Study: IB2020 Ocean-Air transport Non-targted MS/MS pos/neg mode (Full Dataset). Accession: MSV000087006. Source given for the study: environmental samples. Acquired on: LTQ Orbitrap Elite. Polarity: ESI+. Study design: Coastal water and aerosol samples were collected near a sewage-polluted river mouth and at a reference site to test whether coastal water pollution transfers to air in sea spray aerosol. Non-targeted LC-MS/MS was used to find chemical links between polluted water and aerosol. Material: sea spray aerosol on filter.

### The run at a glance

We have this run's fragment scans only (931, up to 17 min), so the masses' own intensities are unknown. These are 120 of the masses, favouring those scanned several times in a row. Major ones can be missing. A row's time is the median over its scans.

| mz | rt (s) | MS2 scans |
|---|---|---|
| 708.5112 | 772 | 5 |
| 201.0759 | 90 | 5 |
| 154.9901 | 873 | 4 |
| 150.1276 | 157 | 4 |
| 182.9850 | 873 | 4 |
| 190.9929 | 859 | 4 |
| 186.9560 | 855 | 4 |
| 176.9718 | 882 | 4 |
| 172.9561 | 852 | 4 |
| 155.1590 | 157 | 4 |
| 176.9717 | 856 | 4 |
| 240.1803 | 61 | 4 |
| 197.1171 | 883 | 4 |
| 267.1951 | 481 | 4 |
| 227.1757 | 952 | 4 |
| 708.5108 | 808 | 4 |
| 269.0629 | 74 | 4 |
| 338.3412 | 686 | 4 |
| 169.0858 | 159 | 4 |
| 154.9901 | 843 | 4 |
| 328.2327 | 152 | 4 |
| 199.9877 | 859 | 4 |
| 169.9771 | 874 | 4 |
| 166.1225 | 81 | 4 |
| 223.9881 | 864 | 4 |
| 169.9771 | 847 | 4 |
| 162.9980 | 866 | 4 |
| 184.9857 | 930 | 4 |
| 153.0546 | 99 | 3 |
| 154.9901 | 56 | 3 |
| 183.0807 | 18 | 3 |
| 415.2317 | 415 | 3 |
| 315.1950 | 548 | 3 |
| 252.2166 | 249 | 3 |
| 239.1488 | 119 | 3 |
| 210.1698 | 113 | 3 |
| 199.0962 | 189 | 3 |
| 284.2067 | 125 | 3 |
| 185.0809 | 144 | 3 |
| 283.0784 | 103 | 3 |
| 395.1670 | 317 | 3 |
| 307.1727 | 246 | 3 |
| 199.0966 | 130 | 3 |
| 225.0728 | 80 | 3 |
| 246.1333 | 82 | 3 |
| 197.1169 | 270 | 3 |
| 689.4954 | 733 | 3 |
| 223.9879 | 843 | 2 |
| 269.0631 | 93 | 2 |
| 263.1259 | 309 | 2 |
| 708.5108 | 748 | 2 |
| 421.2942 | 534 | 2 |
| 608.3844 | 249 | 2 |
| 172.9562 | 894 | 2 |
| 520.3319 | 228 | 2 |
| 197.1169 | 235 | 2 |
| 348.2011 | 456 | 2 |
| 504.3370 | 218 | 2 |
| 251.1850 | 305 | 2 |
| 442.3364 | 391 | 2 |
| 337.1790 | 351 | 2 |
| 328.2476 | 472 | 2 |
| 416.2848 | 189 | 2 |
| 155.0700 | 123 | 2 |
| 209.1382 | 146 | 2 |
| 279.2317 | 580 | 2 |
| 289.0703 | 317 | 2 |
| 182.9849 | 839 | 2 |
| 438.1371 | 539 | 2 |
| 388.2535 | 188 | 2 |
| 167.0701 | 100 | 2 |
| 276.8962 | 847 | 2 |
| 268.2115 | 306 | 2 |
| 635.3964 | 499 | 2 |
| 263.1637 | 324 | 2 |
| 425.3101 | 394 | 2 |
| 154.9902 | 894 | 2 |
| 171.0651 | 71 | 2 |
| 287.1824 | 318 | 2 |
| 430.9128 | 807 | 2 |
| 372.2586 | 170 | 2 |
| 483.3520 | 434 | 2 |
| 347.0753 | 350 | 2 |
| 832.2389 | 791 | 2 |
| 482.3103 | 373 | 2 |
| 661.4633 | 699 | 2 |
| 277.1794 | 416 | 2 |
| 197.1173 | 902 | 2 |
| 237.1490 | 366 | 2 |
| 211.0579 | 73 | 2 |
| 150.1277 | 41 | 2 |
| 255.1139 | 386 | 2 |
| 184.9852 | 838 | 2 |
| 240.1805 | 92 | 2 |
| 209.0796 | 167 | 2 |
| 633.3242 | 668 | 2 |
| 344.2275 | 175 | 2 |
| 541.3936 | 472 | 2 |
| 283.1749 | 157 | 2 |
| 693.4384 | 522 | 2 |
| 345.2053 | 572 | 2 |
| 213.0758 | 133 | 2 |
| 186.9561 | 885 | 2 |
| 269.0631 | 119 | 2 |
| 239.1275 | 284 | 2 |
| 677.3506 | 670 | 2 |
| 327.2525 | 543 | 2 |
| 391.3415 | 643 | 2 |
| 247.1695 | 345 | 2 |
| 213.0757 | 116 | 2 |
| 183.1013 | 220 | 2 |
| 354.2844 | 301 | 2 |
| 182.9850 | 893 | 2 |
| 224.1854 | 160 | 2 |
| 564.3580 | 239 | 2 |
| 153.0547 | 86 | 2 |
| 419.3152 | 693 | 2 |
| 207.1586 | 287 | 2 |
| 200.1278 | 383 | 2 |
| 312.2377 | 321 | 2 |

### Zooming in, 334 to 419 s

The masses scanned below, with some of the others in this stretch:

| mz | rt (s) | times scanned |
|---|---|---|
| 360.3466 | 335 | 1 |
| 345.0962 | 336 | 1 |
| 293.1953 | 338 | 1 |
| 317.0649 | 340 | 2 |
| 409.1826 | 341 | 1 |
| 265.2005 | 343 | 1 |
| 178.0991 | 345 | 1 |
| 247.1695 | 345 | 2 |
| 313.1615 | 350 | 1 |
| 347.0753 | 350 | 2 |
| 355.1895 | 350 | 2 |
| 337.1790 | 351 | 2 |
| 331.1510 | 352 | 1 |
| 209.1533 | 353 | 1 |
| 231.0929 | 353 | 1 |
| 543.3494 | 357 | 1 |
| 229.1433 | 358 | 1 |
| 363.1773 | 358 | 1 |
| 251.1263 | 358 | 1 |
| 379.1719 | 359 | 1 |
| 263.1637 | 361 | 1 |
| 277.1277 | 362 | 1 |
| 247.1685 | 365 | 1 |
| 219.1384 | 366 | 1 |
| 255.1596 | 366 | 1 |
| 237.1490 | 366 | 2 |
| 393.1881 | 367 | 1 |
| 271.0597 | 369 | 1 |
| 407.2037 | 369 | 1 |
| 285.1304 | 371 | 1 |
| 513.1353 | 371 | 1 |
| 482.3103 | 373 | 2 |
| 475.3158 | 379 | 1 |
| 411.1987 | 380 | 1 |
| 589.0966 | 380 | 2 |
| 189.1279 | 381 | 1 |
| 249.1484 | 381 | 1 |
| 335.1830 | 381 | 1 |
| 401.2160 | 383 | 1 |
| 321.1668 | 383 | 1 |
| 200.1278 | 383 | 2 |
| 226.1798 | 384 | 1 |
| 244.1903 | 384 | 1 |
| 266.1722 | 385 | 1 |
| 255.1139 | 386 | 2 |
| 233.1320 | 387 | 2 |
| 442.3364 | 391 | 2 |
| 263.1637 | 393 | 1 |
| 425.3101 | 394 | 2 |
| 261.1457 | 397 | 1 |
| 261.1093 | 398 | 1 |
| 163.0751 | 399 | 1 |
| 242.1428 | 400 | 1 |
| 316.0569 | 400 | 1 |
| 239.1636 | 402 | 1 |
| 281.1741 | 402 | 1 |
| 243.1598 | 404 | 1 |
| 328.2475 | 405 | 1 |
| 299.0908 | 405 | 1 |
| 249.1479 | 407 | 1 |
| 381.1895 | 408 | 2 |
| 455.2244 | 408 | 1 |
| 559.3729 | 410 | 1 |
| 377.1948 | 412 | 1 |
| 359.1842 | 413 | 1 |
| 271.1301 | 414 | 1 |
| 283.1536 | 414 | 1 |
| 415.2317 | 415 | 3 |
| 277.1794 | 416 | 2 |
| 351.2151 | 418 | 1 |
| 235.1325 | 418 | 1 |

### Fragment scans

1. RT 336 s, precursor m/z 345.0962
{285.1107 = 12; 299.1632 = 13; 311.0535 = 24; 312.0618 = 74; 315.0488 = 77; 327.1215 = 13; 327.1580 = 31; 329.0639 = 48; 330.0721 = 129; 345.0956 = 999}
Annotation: Likely formula C18H16O7 ([M+H]+, ion C18H17O7+).
Assigned peaks:
  311.0535: C17H11O6+
  312.0618: C17H12O6+•
  315.0488: C16H11O7+ (C2H6 lost)
  329.0639: C17H13O7+ (CH4 lost)
  330.0721: C17H14O7+•
  345.0956: C18H17O7+ precursor

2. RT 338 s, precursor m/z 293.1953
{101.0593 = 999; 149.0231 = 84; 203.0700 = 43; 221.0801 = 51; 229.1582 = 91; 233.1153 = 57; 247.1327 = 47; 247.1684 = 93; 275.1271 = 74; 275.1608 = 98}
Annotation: Composition C14H29O6+; not identified further.
Assigned peaks:
  101.0593: C5H9O2+ (C9H20O4 lost)

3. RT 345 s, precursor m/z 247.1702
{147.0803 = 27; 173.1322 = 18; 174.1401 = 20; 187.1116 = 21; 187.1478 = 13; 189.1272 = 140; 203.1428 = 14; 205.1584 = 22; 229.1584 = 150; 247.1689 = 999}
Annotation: Mass differences fit H2O to 229.1584, C2H2O to 205.1584. Low-mass fragments fit 173.1322 C13H17+.

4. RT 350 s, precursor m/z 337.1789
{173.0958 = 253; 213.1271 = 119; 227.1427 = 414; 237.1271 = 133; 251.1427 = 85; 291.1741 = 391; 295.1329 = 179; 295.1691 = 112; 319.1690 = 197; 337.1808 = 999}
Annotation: Composition C22H25O3+; not identified further.
Assigned peaks:
  173.0958: C12H13O+ (C10H12O2 lost)
  213.1271: C15H17O+ (C7H8O2 lost)
  227.1427: C16H19O+ (C6H6O2 lost)
  237.1271: C17H17O+ (C5H8O2 lost)
  251.1427: C18H19O+ (C4H6O2 lost)
  291.1741: C21H23O+ (CH2O2 lost)
  295.1329: C19H19O3+ (C3H6 lost)
  295.1691: C20H23O2+ (C2H2O lost)
  319.1690: C22H23O2+ (H2O lost)
  337.1808: C22H25O3+ precursor

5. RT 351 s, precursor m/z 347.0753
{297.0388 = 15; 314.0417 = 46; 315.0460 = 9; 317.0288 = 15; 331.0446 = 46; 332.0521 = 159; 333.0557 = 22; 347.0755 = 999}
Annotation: Composition C17H15O8+; not identified further. Class: Flavonoids.
Assigned peaks:
  297.0388: C16H9O6+
  314.0417: C16H10O7+•
  317.0288: C15H9O8+ (C2H6 lost)
  331.0446: C16H11O8+ (CH4 lost)
  332.0521: C16H12O8+•
  347.0755: C17H15O8+ precursor

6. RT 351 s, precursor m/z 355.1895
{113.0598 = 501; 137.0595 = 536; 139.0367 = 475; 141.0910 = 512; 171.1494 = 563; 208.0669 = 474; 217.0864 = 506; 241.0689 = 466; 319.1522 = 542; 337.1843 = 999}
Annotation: Best ion formula, uncertain: C22H27O4+.
Assigned peaks:
  113.0598: C6H9O2+
  137.0595: C8H9O2+
  141.0910: C8H13O2+
  217.0864: C13H13O3+ (C9H14O lost)

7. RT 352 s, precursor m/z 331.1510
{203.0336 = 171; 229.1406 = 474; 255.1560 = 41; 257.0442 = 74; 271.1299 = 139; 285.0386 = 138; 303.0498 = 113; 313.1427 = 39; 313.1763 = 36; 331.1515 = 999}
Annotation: Best ion formula, uncertain: C17H24NaO5+.

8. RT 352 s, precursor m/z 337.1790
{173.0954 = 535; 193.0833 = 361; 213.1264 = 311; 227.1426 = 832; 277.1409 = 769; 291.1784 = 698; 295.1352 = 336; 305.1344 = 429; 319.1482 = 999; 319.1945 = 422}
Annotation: Composition C22H25O3+; not identified further. This scan alone may not settle the call.

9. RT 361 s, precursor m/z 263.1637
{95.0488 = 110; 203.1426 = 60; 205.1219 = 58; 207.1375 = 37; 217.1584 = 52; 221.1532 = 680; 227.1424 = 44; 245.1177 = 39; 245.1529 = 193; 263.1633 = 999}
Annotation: Composition C16H23O3+; not identified further.
Assigned peaks:
  95.0488: C6H7O+ (C10H16O2 lost)
  203.1426: C14H19O+ (C2H4O2 lost)
  205.1219: C13H17O2+ (C3H6O lost)
  207.1375: C13H19O2+ (C3H4O lost)
  217.1584: C15H21O+ (CH2O2 lost)
  221.1532: C14H21O2+ (C2H2O lost)
  227.1424: C16H19O+ (2 H2O lost)
  245.1529: C16H21O2+ (H2O lost)
  263.1633: C16H23O3+ precursor

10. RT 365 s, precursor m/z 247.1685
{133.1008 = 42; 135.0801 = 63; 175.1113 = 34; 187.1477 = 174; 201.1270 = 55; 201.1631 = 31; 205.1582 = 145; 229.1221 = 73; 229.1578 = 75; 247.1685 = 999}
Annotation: Composition C16H23O2+; not identified further.
Assigned peaks:
  133.1008: C10H13+ (C6H10O2 lost)
  135.0801: C9H11O+ (C7H12O lost)
  175.1113: C12H15O+ (C4H8O lost)
  187.1477: C14H19+ (C2H4O2 lost)
  201.1270: C14H17O+ (C2H6O lost)
  201.1631: C15H21+ (CH2O2 lost)
  205.1582: C14H21O+ (C2H2O lost)
  229.1578: C16H21O+ (H2O lost)
  247.1685: C16H23O2+ precursor

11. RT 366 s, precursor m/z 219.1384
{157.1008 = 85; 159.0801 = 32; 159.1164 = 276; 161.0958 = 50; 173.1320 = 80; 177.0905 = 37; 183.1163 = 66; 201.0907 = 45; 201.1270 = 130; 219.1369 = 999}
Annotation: Composition C14H19O2+; not identified further.
Assigned peaks:
  157.1008: C12H13+ (C2H6O2 lost)
  159.0801: C11H11O+ (C3H8O lost)
  159.1164: C12H15+ (C2H4O2 lost)
  161.0958: C11H13O+ (C3H6O lost)
  173.1320: C13H17+ (CH2O2 lost)
  177.0905: C11H13O2+ (C3H6 lost)
  183.1163: C14H15+ (2 H2O lost)
  201.1270: C14H17O+ (H2O lost)
  219.1369: C14H19O2+ precursor

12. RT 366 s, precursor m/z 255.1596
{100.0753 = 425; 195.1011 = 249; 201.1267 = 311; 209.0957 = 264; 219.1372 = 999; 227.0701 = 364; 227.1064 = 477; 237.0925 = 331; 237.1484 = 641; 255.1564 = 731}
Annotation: Likely formula C14H22O4 ([M+H]+, ion C14H23O4+).
Assigned peaks:
  195.1011: C11H15O3+ (C3H8O lost)
  201.1267: C14H17O+ (3 H2O lost)
  219.1372: C14H19O2+ (2 H2O lost)
  237.1484: C14H21O3+ (H2O lost)
  255.1564: C14H23O4+ precursor

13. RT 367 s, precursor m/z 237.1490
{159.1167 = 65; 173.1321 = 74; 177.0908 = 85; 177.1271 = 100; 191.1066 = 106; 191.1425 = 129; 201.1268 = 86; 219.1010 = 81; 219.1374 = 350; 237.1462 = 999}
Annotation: Appears at about the same time as scan 12, and together they fit one molecule, C14H22O4, as [M+H]+ there and [M+H-H2O]+ here. So this ion is probably C14H21O3+.
Assigned peaks:
  159.1167: C12H15+ (C2H6O3 lost)
  173.1321: C13H17+ (CH2O2 + H2O lost)
  177.0908: C11H13O2+ (C3H8O lost)
  177.1271: C12H17O+ (C2H4O2 lost)
  191.1066: C12H15O2+ (C2H6O lost)
  191.1425: C13H19O+ (CH2O2 lost)
  201.1268: C14H17O+ (2 H2O lost)
  219.1374: C14H19O2+ (H2O lost)
  237.1462: C14H21O3+ precursor

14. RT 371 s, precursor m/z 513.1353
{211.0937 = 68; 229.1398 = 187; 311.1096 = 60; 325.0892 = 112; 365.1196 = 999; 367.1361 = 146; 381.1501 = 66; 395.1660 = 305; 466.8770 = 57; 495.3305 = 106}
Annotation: Best ion formula, uncertain: C24H26NaO11+.
Assigned peaks:
  211.0937: C9H16NaO4+
  311.1096: C13H20NaO7+
  325.0892: C13H18NaO8+ (C11H8O3 lost)
  365.1196: C16H22NaO8+ (C8H4O3 lost)

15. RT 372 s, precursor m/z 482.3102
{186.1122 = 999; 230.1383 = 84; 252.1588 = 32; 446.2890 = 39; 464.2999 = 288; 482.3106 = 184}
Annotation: Composition C26H44NO7+; not identified further.
Assigned peaks:
  186.1122: C9H16NO3+
  230.1383: C11H20NO4+
  464.2999: C26H42NO6+ (H2O lost)
  482.3106: C26H44NO7+ precursor

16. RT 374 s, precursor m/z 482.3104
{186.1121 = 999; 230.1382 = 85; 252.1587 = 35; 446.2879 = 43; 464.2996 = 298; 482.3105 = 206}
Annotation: Composition C26H44NO7+; not identified further.
Assigned peaks:
  186.1121: C9H16NO3+
  230.1382: C11H20NO4+
  446.2879: C26H40NO5+ (2 H2O lost)
  464.2996: C26H42NO6+ (H2O lost)
  482.3105: C26H44NO7+ precursor

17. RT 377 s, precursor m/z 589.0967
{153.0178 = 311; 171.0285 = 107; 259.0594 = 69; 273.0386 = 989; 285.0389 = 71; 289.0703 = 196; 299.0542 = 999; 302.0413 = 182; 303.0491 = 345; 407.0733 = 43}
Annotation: Likely formula C30H20O13 ([M+H]+, ion C30H21O13+).
Assigned peaks:
  153.0178: C7H5O4+
  171.0285: C7H7O5+
  259.0594: C14H11O5+
  273.0386: C14H9O6+
  285.0389: C15H9O6+
  289.0703: C15H13O6+
  299.0542: C16H11O6+
  302.0413: C15H10O7+•
  303.0491: C15H11O7+

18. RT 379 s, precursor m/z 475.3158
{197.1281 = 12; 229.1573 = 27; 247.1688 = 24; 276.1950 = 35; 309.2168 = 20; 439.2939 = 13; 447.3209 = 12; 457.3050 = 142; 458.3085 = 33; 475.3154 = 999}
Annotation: Composition C27H43N2O5+; not identified further.
Assigned peaks:
  197.1281: C10H17N2O2+
  229.1573: C16H21O+
  247.1688: C16H23O2+
  276.1950: C17H26NO2+ (C10H17NO3 lost)
  309.2168: C17H29N2O3+ (C10H14O2 lost)
  439.2939: C27H39N2O3+ (2 H2O lost)
  447.3209: C26H43N2O4+ (CO lost)
  457.3050: C27H41N2O4+ (H2O lost)
  475.3154: C27H43N2O5+ precursor

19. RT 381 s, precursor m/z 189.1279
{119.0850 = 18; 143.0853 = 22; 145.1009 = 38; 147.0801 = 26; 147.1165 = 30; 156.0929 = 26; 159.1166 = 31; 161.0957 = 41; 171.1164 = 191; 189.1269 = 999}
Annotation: Composition C13H17O+; not identified further.
Assigned peaks:
  119.0850: C9H11+ (C4H6O lost)
  143.0853: C11H11+ (C2H6O lost)
  145.1009: C11H13+ (C2H4O lost)
  147.0801: C10H11O+ (C3H6 lost)
  147.1165: C11H15+ (C2H2O lost)
  156.0929: C12H12+•
  159.1166: C12H15+ (CH2O lost)
  161.0957: C11H13O+ (C2H4 lost)
  171.1164: C13H15+ (H2O lost)
  189.1269: C13H17O+ precursor

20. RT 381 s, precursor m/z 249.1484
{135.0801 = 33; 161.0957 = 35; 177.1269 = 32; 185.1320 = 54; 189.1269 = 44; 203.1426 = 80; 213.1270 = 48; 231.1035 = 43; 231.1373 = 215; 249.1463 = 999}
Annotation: Level 3: C15H20O3 | [M+H]+ | Terrecyclic Acid or isomer | C=C1C(=O)CC2C3CCC(C(=O)O)C12CC3(C)C.
Assigned peaks:
  161.0957: C11H13O+ (C4H8O2 lost)
  177.1269: C12H17O+ (C3H4O2 lost)
  185.1320: C14H17+ (CH2O2 + H2O lost)
  189.1269: C13H17O+ (C2H4O2 lost)
  203.1426: C14H19O+ (CH2O2 lost)
  213.1270: C15H17O+ (2 H2O lost)
  231.1373: C15H19O2+ (H2O lost)
  249.1463: C15H21O3+ precursor

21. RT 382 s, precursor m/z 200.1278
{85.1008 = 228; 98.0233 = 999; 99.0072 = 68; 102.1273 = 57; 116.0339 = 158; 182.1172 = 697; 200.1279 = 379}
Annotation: Likely formula C10H17NO3 ([M+H]+, ion C10H18NO3+). Class: Fatty Acyls.
Assigned peaks:
  85.1008: C6H13+ (C4H5NO3 lost)
  98.0233: C4H4NO2+ (C6H14O lost)
  99.0072: C4H3O3+ (C6H15N lost)
  102.1273: C6H16N+ (C4H2O3 lost)
  116.0339: C4H6NO3+ (C6H12 lost)
  182.1172: C10H16NO2+ (H2O lost)
  200.1279: C10H18NO3+ precursor
Possible structures for C10H17NO3 [M+H]+ (probability):
  4-(hexylamino)-4-oxobut-2-enoic acid, CCCCCCNC(=O)C=CC(=O)O 0.13
  4-(2-ethylbutylamino)-4-oxobut-2-enoic acid, CCC(CC)CNC(=O)C=CC(=O)O 0.03
  none of these 0.84

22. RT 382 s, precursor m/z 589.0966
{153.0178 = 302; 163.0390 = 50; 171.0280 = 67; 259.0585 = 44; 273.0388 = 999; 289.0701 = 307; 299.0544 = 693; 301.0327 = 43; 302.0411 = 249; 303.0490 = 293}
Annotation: Composition C30H21O13+; not identified further.
Assigned peaks:
  153.0178: C7H5O4+
  163.0390: C9H7O3+
  171.0280: C7H7O5+
  273.0388: C14H9O6+
  289.0701: C15H13O6+
  299.0544: C16H11O6+
  301.0327: C15H9O7+
  302.0411: C15H10O7+•
  303.0490: C15H11O7+

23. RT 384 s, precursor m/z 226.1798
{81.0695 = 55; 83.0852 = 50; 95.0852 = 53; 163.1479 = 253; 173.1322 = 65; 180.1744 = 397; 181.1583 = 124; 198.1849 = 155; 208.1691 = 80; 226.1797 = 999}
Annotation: Composition C13H24NO2+; not identified further.
Assigned peaks:
  81.0695: C6H9+ (C7H15NO2 lost)
  83.0852: C6H11+ (C7H13NO2 lost)
  95.0852: C7H11+ (C6H13NO2 lost)
  163.1479: C12H19+ (CH5NO2 lost)
  173.1322: C13H17+ (2 H2O + NH3 lost)
  180.1744: C12H22N+ (CH2O2 lost)
  181.1583: C12H21O+ (CH3NO lost)
  198.1849: C12H24NO+ (CO lost)
  208.1691: C13H22NO+ (H2O lost)
  226.1797: C13H24NO2+ precursor

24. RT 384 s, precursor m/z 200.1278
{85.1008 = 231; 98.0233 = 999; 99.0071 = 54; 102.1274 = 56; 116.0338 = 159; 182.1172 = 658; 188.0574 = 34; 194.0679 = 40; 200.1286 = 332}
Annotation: Likely formula C10H17NO3 ([M+H]+, ion C10H18NO3+).
Assigned peaks:
  85.1008: C6H13+ (C4H5NO3 lost)
  98.0233: C4H4NO2+ (C6H14O lost)
  99.0071: C4H3O3+ (C6H15N lost)
  102.1274: C6H16N+ (C4H2O3 lost)
  116.0338: C4H6NO3+ (C6H12 lost)
  182.1172: C10H16NO2+ (H2O lost)
  200.1286: C10H18NO3+ precursor
Possible structures for C10H17NO3 [M+H]+ (probability):
  4-(hexylamino)-4-oxobut-2-enoic acid, CCCCCCNC(=O)C=CC(=O)O 0.13
  4-(2-ethylbutylamino)-4-oxobut-2-enoic acid, CCC(CC)CNC(=O)C=CC(=O)O 0.03
  none of these 0.84

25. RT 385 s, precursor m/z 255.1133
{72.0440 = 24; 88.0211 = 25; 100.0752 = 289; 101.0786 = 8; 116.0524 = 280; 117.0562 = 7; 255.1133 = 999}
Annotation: [M+Na]+ of C10H20N2O2S; best candidate, uncertain: diethylcarbamothioyl N,N-diethylcarbamate, CCN(CC)C(=O)OC(=S)N(CC)CC.
Assigned peaks:
  72.0440: C3H6NO+ (C7H14NNaOS lost)
  88.0211: C3H6NS+ (C7H14NNaO2 lost)
  100.0752: C5H10NO+ (C5H10NNaOS lost)
  116.0524: C5H10NS+ (C5H10NNaO2 lost)
  255.1133: C10H20N2NaO2S+ precursor

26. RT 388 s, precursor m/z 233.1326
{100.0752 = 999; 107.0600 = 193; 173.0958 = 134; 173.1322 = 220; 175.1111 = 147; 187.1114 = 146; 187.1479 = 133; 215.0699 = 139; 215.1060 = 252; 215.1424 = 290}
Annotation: Appears at about the same time as scan 25, and together they fit one molecule, C10H20N2O2S, as [M+Na]+ there and [M+H]+ here. From this scan alone: Composition C18H17+; not identified further. Possibly formed in the source.

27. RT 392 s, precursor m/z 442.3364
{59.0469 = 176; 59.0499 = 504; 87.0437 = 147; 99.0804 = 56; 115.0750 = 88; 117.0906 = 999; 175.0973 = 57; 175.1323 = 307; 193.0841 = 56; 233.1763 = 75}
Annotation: Likely PPG (7), CC(O)COC(C)COC(C)COC(C)COC(C)COC(C)COC(C)CO or a close isomer (C21H44O8, [M+NH4]+).
Assigned peaks:
  59.0499: C3H7O+
  87.0437: C4H7O2+
  99.0804: C6H11O+
  115.0750: C6H11O2+
  117.0906: C6H13O2+
  175.1323: C9H19O3+
Possible structures for C21H44O8 [M+NH4]+ (probability):
  PPG (7), CC(O)COC(C)COC(C)COC(C)COC(C)COC(C)COC(C)CO 0.49
  CC(O)COCC(C)OCC(C)OCC(C)OCC(C)OCC(C)OCC(C)O 0.06
  none of these 0.45

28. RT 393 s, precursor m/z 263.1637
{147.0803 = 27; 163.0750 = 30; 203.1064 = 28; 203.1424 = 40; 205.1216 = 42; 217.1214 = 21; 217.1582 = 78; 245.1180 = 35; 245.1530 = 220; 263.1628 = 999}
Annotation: Composition C16H23O3+; not identified further.
Assigned peaks:
  147.0803: C10H11O+ (C6H12O2 lost)
  163.0750: C10H11O2+ (C6H12O lost)
  203.1064: C13H15O2+ (C3H8O lost)
  203.1424: C14H19O+ (C2H4O2 lost)
  205.1216: C13H17O2+ (C3H6O lost)
  217.1214: C14H17O2+ (C2H6O lost)
  217.1582: C15H21O+ (CH2O2 lost)
  245.1530: C16H21O2+ (H2O lost)
  263.1628: C16H23O3+ precursor

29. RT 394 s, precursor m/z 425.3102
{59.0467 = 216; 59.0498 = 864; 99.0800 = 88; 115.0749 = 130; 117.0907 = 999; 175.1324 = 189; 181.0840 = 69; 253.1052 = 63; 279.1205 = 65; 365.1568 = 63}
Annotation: Appears at about the same time as scan 27, and together they fit one molecule, C21H44O8, as [M+NH4]+ there and [M+H]+ here. [M+H]+ of C21H44O8; best candidate, uncertain: PPG (7), CC(O)COC(C)COC(C)COC(C)COC(C)COC(C)COC(C)CO.
Assigned peaks:
  59.0498: C3H7O+
  99.0800: C6H11O+
  115.0749: C6H11O2+
  117.0907: C6H13O2+
  175.1324: C9H19O3+
Possible structures for C21H44O8 [M+H]+ (probability):
  PPG (7), CC(O)COC(C)COC(C)COC(C)COC(C)COC(C)COC(C)CO 0.65
  none of these 0.35

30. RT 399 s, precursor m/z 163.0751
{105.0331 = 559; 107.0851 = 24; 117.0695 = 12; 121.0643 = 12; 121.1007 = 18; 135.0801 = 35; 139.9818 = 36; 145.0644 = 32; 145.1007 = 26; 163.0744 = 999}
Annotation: Composition C10H11O2+; not identified further.
Assigned peaks:
  105.0331: C7H5O+ (C3H6O lost)
  107.0851: C8H11+ (C2O2 lost)
  135.0801: C9H11O+ (CO lost)
  145.0644: C10H9O+ (H2O lost)
  163.0744: C10H11O2+ precursor

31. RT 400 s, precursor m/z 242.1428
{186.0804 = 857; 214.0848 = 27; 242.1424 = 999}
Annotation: Best structure, with high confidence: Terbutryn, CCNc1nc(NC(C)(C)C)nc(SC)n1 (C10H19N5S, [M+H]+).
Assigned peaks:
  186.0804: C6H12N5S+ (piece *Nc1nc(NCC)nc(SC)n1)
  242.1424: C10H20N5S+ precursor
Possible structures for C10H19N5S [M+H]+ (probability):
  Terbutryn, CCNc1nc(NC(C)(C)C)nc(SC)n1 0.94
  none of these 0.06

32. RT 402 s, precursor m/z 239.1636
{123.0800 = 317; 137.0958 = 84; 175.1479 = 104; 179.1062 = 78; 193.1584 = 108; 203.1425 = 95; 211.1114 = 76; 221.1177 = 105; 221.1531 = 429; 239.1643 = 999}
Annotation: Composition C14H23O3+; not identified further.
Assigned peaks:
  123.0800: C8H11O+ (C6H12O2 lost)
  137.0958: C9H13O+ (C5H10O2 lost)
  175.1479: C13H19+ (CH2O2 + H2O lost)
  179.1062: C11H15O2+ (C3H8O lost)
  193.1584: C13H21O+ (CH2O2 lost)
  203.1425: C14H19O+ (2 H2O lost)
  221.1531: C14H21O2+ (H2O lost)
  239.1643: C14H23O3+ precursor

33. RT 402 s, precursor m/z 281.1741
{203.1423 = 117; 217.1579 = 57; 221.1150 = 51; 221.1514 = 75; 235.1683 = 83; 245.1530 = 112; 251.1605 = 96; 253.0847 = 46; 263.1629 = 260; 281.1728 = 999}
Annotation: Composition C16H25O4+; not identified further.
Assigned peaks:
  203.1423: C14H19O+ (C2H6O3 lost)
  217.1579: C15H21O+ (CH2O2 + H2O lost)
  235.1683: C15H23O2+ (CH2O2 lost)
  245.1530: C16H21O2+ (2 H2O lost)
  263.1629: C16H23O3+ (H2O lost)
  281.1728: C16H25O4+ precursor

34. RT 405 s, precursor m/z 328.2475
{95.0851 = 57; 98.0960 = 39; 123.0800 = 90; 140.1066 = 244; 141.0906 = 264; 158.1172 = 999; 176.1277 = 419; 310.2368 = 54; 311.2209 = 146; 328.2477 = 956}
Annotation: [M+H]+ of C18H33NO4; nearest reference CC(C)CC1NC(=O)CCCCCCCC(C)OC(=O)CC1O, or a close isomer.
Assigned peaks:
  123.0800: C8H11O+
  140.1066: C8H14NO+ (C10H20O3 lost)
  158.1172: C8H16NO2+ (C10H18O2 lost)
  176.1277: C8H18NO3+ (C10H16O lost)
  310.2368: C18H32NO3+ (H2O lost)
  328.2477: C18H34NO4+ precursor

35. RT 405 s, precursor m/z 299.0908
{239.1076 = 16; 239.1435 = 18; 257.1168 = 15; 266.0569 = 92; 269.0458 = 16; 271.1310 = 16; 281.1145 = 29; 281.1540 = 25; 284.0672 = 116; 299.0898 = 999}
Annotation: Likely formula C17H14O5 ([M+H]+, ion C17H15O5+).
Assigned peaks:
  266.0569: C16H10O4+•
  284.0672: C16H12O5+•
  299.0898: C17H15O5+ precursor

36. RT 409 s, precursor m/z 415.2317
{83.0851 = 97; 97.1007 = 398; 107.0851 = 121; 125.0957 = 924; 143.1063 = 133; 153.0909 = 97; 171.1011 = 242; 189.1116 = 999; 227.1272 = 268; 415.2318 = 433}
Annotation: Composition C21H35O8+; not identified further.
Assigned peaks:
  83.0851: C6H11+
  97.1007: C7H13+
  107.0851: C8H11+
  125.0957: C8H13O+
  143.1063: C8H15O2+
  153.0909: C9H13O2+
  171.1011: C9H15O3+
  189.1116: C9H17O4+
  227.1272: C12H19O4+ (C9H16O4 lost)
  415.2318: C21H35O8+ precursor

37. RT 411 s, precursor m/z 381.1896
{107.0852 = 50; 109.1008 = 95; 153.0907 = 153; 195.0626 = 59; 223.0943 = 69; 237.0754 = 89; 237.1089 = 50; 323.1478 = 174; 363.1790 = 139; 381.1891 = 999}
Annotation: Likely formula C20H28O7 ([M+H]+, ion C20H29O7+).
Assigned peaks:
  107.0852: C8H11+
  109.1008: C8H13+
  153.0907: C9H13O2+
  237.0754: C12H13O5+ (C8H16O2 lost)
  323.1478: C17H23O6+ (C3H6O lost)
  363.1790: C20H27O6+ (H2O lost)
  381.1891: C20H29O7+ precursor

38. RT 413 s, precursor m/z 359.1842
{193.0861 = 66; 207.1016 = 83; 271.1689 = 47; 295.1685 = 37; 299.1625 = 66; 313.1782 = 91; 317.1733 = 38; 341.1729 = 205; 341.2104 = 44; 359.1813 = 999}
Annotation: Mass differences fit H2O to 341.1729, C2H2O to 317.1733, CH2O2 to 313.1782, C2H4O2 to 299.1625.

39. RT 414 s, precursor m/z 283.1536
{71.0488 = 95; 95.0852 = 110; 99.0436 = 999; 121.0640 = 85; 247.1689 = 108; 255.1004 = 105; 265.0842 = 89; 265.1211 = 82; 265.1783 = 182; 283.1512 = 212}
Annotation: Composition C15H23O5+; not identified further.
Assigned peaks:
  71.0488: C4H7O+
  95.0852: C7H11+ (C8H12O5 lost)
  99.0436: C5H7O2+ (C10H16O3 lost)
  121.0640: C8H9O+ (C7H14O4 lost)
  283.1512: C15H23O5+ precursor
Possible structures for C15H22O5 [M+H]+ (probability):
  artemisinin, CC1CCC2C(C)C(=O)OC3OC4(C)CCC1C32OO4 0.08
  2,5,8,11,14-Pentadecanepentone, CC(=O)CCC(=O)CCC(=O)CCC(=O)CCC(C)=O 0.05
  none of these 0.87

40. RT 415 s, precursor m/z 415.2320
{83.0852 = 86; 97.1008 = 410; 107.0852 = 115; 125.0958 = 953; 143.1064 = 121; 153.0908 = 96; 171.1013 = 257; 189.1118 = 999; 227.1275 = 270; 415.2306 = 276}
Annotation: Composition C21H35O8+; not identified further.
Assigned peaks:
  83.0852: C6H11+
  97.1008: C7H13+
  107.0852: C8H11+
  125.0958: C8H13O+
  143.1064: C8H15O2+
  153.0908: C9H13O2+
  171.1013: C9H15O3+
  189.1118: C9H17O4+
  227.1275: C12H19O4+ (C9H16O4 lost)
  415.2306: C21H35O8+ precursor

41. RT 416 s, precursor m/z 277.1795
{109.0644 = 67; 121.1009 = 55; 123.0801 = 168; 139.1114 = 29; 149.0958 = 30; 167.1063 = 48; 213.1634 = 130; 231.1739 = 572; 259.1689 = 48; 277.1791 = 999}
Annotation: [M+H]+ of C17H24O3; best candidate, uncertain: 13-Keto-8(14)-Podocarpen-18-oic acid, CC1(C(=O)O)CCCC2(C)C3CCC(=O)C=C3CCC12.
Assigned peaks:
  109.0644: C7H9O+ (C10H16O2 lost)
  121.1009: C9H13+ (C8H12O3 lost)
  123.0801: C8H11O+ (C9H14O2 lost)
  139.1114: C9H15O+ (C8H10O2 lost)
  149.0958: C10H13O+ (C7H12O2 lost)
  167.1063: C10H15O2+ (C7H10O lost)
  213.1634: C16H21+ (CH2O2 + H2O lost)
  231.1739: C16H23O+ (CH2O2 lost)
  259.1689: C17H23O2+ (H2O lost)
  277.1791: C17H25O3+ precursor
Possible structures for C17H24O3 [M+H]+ (probability):
  13-Keto-8(14)-Podocarpen-18-oic acid, CC1(C(=O)O)CCCC2(C)C3CCC(=O)C=C3CCC12 0.59
  CC1(C(=O)O)CCC2C(CCC3=CC(=O)CCC32C)C1 0.04
  CC(C)=C1CC(C)(C(=O)O)C23CCCC12CC(=O)CC3 0.03
  none of these 0.34

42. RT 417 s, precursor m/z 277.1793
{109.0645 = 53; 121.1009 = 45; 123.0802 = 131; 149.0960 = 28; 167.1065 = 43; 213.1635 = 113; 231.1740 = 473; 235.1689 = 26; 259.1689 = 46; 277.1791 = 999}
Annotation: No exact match. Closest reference: Steviol, C=C1CC23CCC4C(C)(C(=O)O)CCCC4(C)C2CCC1(O)C3 ([M+H]+ 319.2268), shifted by -42.0470 (-C3H6). Formula C17H24O3, [M+H]+. The formula is firmer than the structure.
Assigned peaks:
  121.1009: C9H13+ (C8H12O3 lost)
  123.0802: C8H11O+ (C9H14O2 lost)
  149.0960: C10H13O+ (C7H12O2 lost)
  213.1635: C16H21+ (CH2O2 + H2O lost)
  231.1740: C16H23O+ (CH2O2 lost)
  259.1689: C17H23O2+ (H2O lost)
  277.1791: C17H25O3+ precursor

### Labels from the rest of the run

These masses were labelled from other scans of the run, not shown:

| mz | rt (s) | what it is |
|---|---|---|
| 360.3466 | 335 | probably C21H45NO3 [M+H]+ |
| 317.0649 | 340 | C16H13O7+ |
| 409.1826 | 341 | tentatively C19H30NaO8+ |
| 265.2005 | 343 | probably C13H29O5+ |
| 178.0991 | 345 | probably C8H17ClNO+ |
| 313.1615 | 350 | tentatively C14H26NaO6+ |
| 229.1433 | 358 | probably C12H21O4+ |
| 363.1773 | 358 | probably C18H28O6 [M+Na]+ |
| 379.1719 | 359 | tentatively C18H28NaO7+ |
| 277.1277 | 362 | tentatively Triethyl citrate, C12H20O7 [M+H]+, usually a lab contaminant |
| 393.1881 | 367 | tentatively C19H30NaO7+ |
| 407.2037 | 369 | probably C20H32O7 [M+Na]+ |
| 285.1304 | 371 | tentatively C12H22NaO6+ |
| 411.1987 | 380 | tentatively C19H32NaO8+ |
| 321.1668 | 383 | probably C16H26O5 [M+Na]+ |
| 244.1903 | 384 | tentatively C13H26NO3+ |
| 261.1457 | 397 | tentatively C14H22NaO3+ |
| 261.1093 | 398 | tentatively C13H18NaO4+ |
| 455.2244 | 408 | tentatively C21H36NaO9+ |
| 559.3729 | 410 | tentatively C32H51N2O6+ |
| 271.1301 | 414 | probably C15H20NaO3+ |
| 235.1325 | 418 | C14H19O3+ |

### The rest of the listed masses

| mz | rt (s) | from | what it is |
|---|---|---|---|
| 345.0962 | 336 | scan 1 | probably C18H16O7 [M+H]+ |
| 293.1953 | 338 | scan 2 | C14H29O6+ |
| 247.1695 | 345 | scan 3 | unlabelled |
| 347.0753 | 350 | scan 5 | C17H15O8+ |
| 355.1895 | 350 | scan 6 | tentatively C22H27O4+ |
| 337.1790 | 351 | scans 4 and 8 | C22H25O3+ |
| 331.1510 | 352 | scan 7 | tentatively C17H24NaO5+ |
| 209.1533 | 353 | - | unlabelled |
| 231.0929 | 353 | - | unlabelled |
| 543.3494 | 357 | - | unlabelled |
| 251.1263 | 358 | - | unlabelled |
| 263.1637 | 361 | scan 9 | C16H23O3+ |
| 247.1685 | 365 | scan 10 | C16H23O2+ |
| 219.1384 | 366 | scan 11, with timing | probably [M+H-2H2O]+ of the molecule that gives 255.1596 (C14H22O4) |
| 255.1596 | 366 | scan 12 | probably C14H22O4 [M+H]+ |
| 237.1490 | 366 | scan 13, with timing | probably [M+H-H2O]+ of the molecule that gives 255.1596 (C14H22O4) |
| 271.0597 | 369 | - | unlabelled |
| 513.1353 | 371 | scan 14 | tentatively C24H26NaO11+ |
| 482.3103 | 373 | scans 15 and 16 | C26H44NO7+ |
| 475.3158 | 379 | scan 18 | C27H43N2O5+ |
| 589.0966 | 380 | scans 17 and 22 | probably C30H20O13 [M+H]+ |
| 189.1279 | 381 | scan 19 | C13H17O+ |
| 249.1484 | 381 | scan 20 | tentatively Terrecyclic Acid or an isomer, C15H20O3 [M+H]+ |
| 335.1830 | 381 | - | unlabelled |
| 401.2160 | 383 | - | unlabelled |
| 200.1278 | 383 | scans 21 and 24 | probably C10H17NO3 [M+H]+ |
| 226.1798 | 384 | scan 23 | C13H24NO2+ |
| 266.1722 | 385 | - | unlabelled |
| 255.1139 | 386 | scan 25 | tentatively diethylcarbamothioyl N,N-diethylcarbamate, C10H20N2O2S [M+Na]+ |
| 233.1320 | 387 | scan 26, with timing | probably C18H17+, though it may just be [M+H]+ of the molecule that gives 255.1139 (tentatively diethylcarbamothioyl N,N-diethylcarbamate) |
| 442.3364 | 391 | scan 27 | likely PPG (7) or an isomer, C21H44O8 [M+NH4]+, usually a lab contaminant |
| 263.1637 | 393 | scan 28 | C16H23O3+ |
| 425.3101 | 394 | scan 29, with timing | probably [M+H]+ of the molecule that gives 442.3364 (likely PPG (7) or an isomer), usually a lab contaminant |
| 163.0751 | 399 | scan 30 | C10H11O2+ |
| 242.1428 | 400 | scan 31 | Terbutryn, C10H19N5S [M+H]+ |
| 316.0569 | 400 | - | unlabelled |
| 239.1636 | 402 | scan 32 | C14H23O3+ |
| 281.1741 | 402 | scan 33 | C16H25O4+ |
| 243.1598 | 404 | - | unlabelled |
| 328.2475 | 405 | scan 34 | tentatively CC(C)CC1NC(=O)CCCCCCCC(C)OC(=O)CC1O or an isomer, C18H33NO4 [M+H]+ |
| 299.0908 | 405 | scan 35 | probably C17H14O5 [M+H]+ |
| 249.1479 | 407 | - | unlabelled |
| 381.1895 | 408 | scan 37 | probably C20H28O7 [M+H]+ |
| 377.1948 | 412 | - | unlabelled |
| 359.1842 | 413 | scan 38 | unlabelled |
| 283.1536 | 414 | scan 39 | C15H23O5+ |
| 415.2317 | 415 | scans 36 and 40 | C21H35O8+ |
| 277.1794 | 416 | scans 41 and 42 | tentatively 13-Keto-8(14)-Podocarpen-18-oic acid, C17H24O3 [M+H]+ |
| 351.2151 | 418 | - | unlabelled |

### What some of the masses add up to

- At 366 s, 3 masses probably come from one molecule, C14H22O4: 255.1596 [M+H]+, 237.1490 [M+H-H2O]+ and 219.1384 [M+H-2H2O]+.
- At 391 s, 2 masses probably come from one molecule, likely PPG (7) or an isomer (C21H44O8), usually a lab contaminant: 442.3364 [M+NH4]+ and 425.3101 [M+H]+.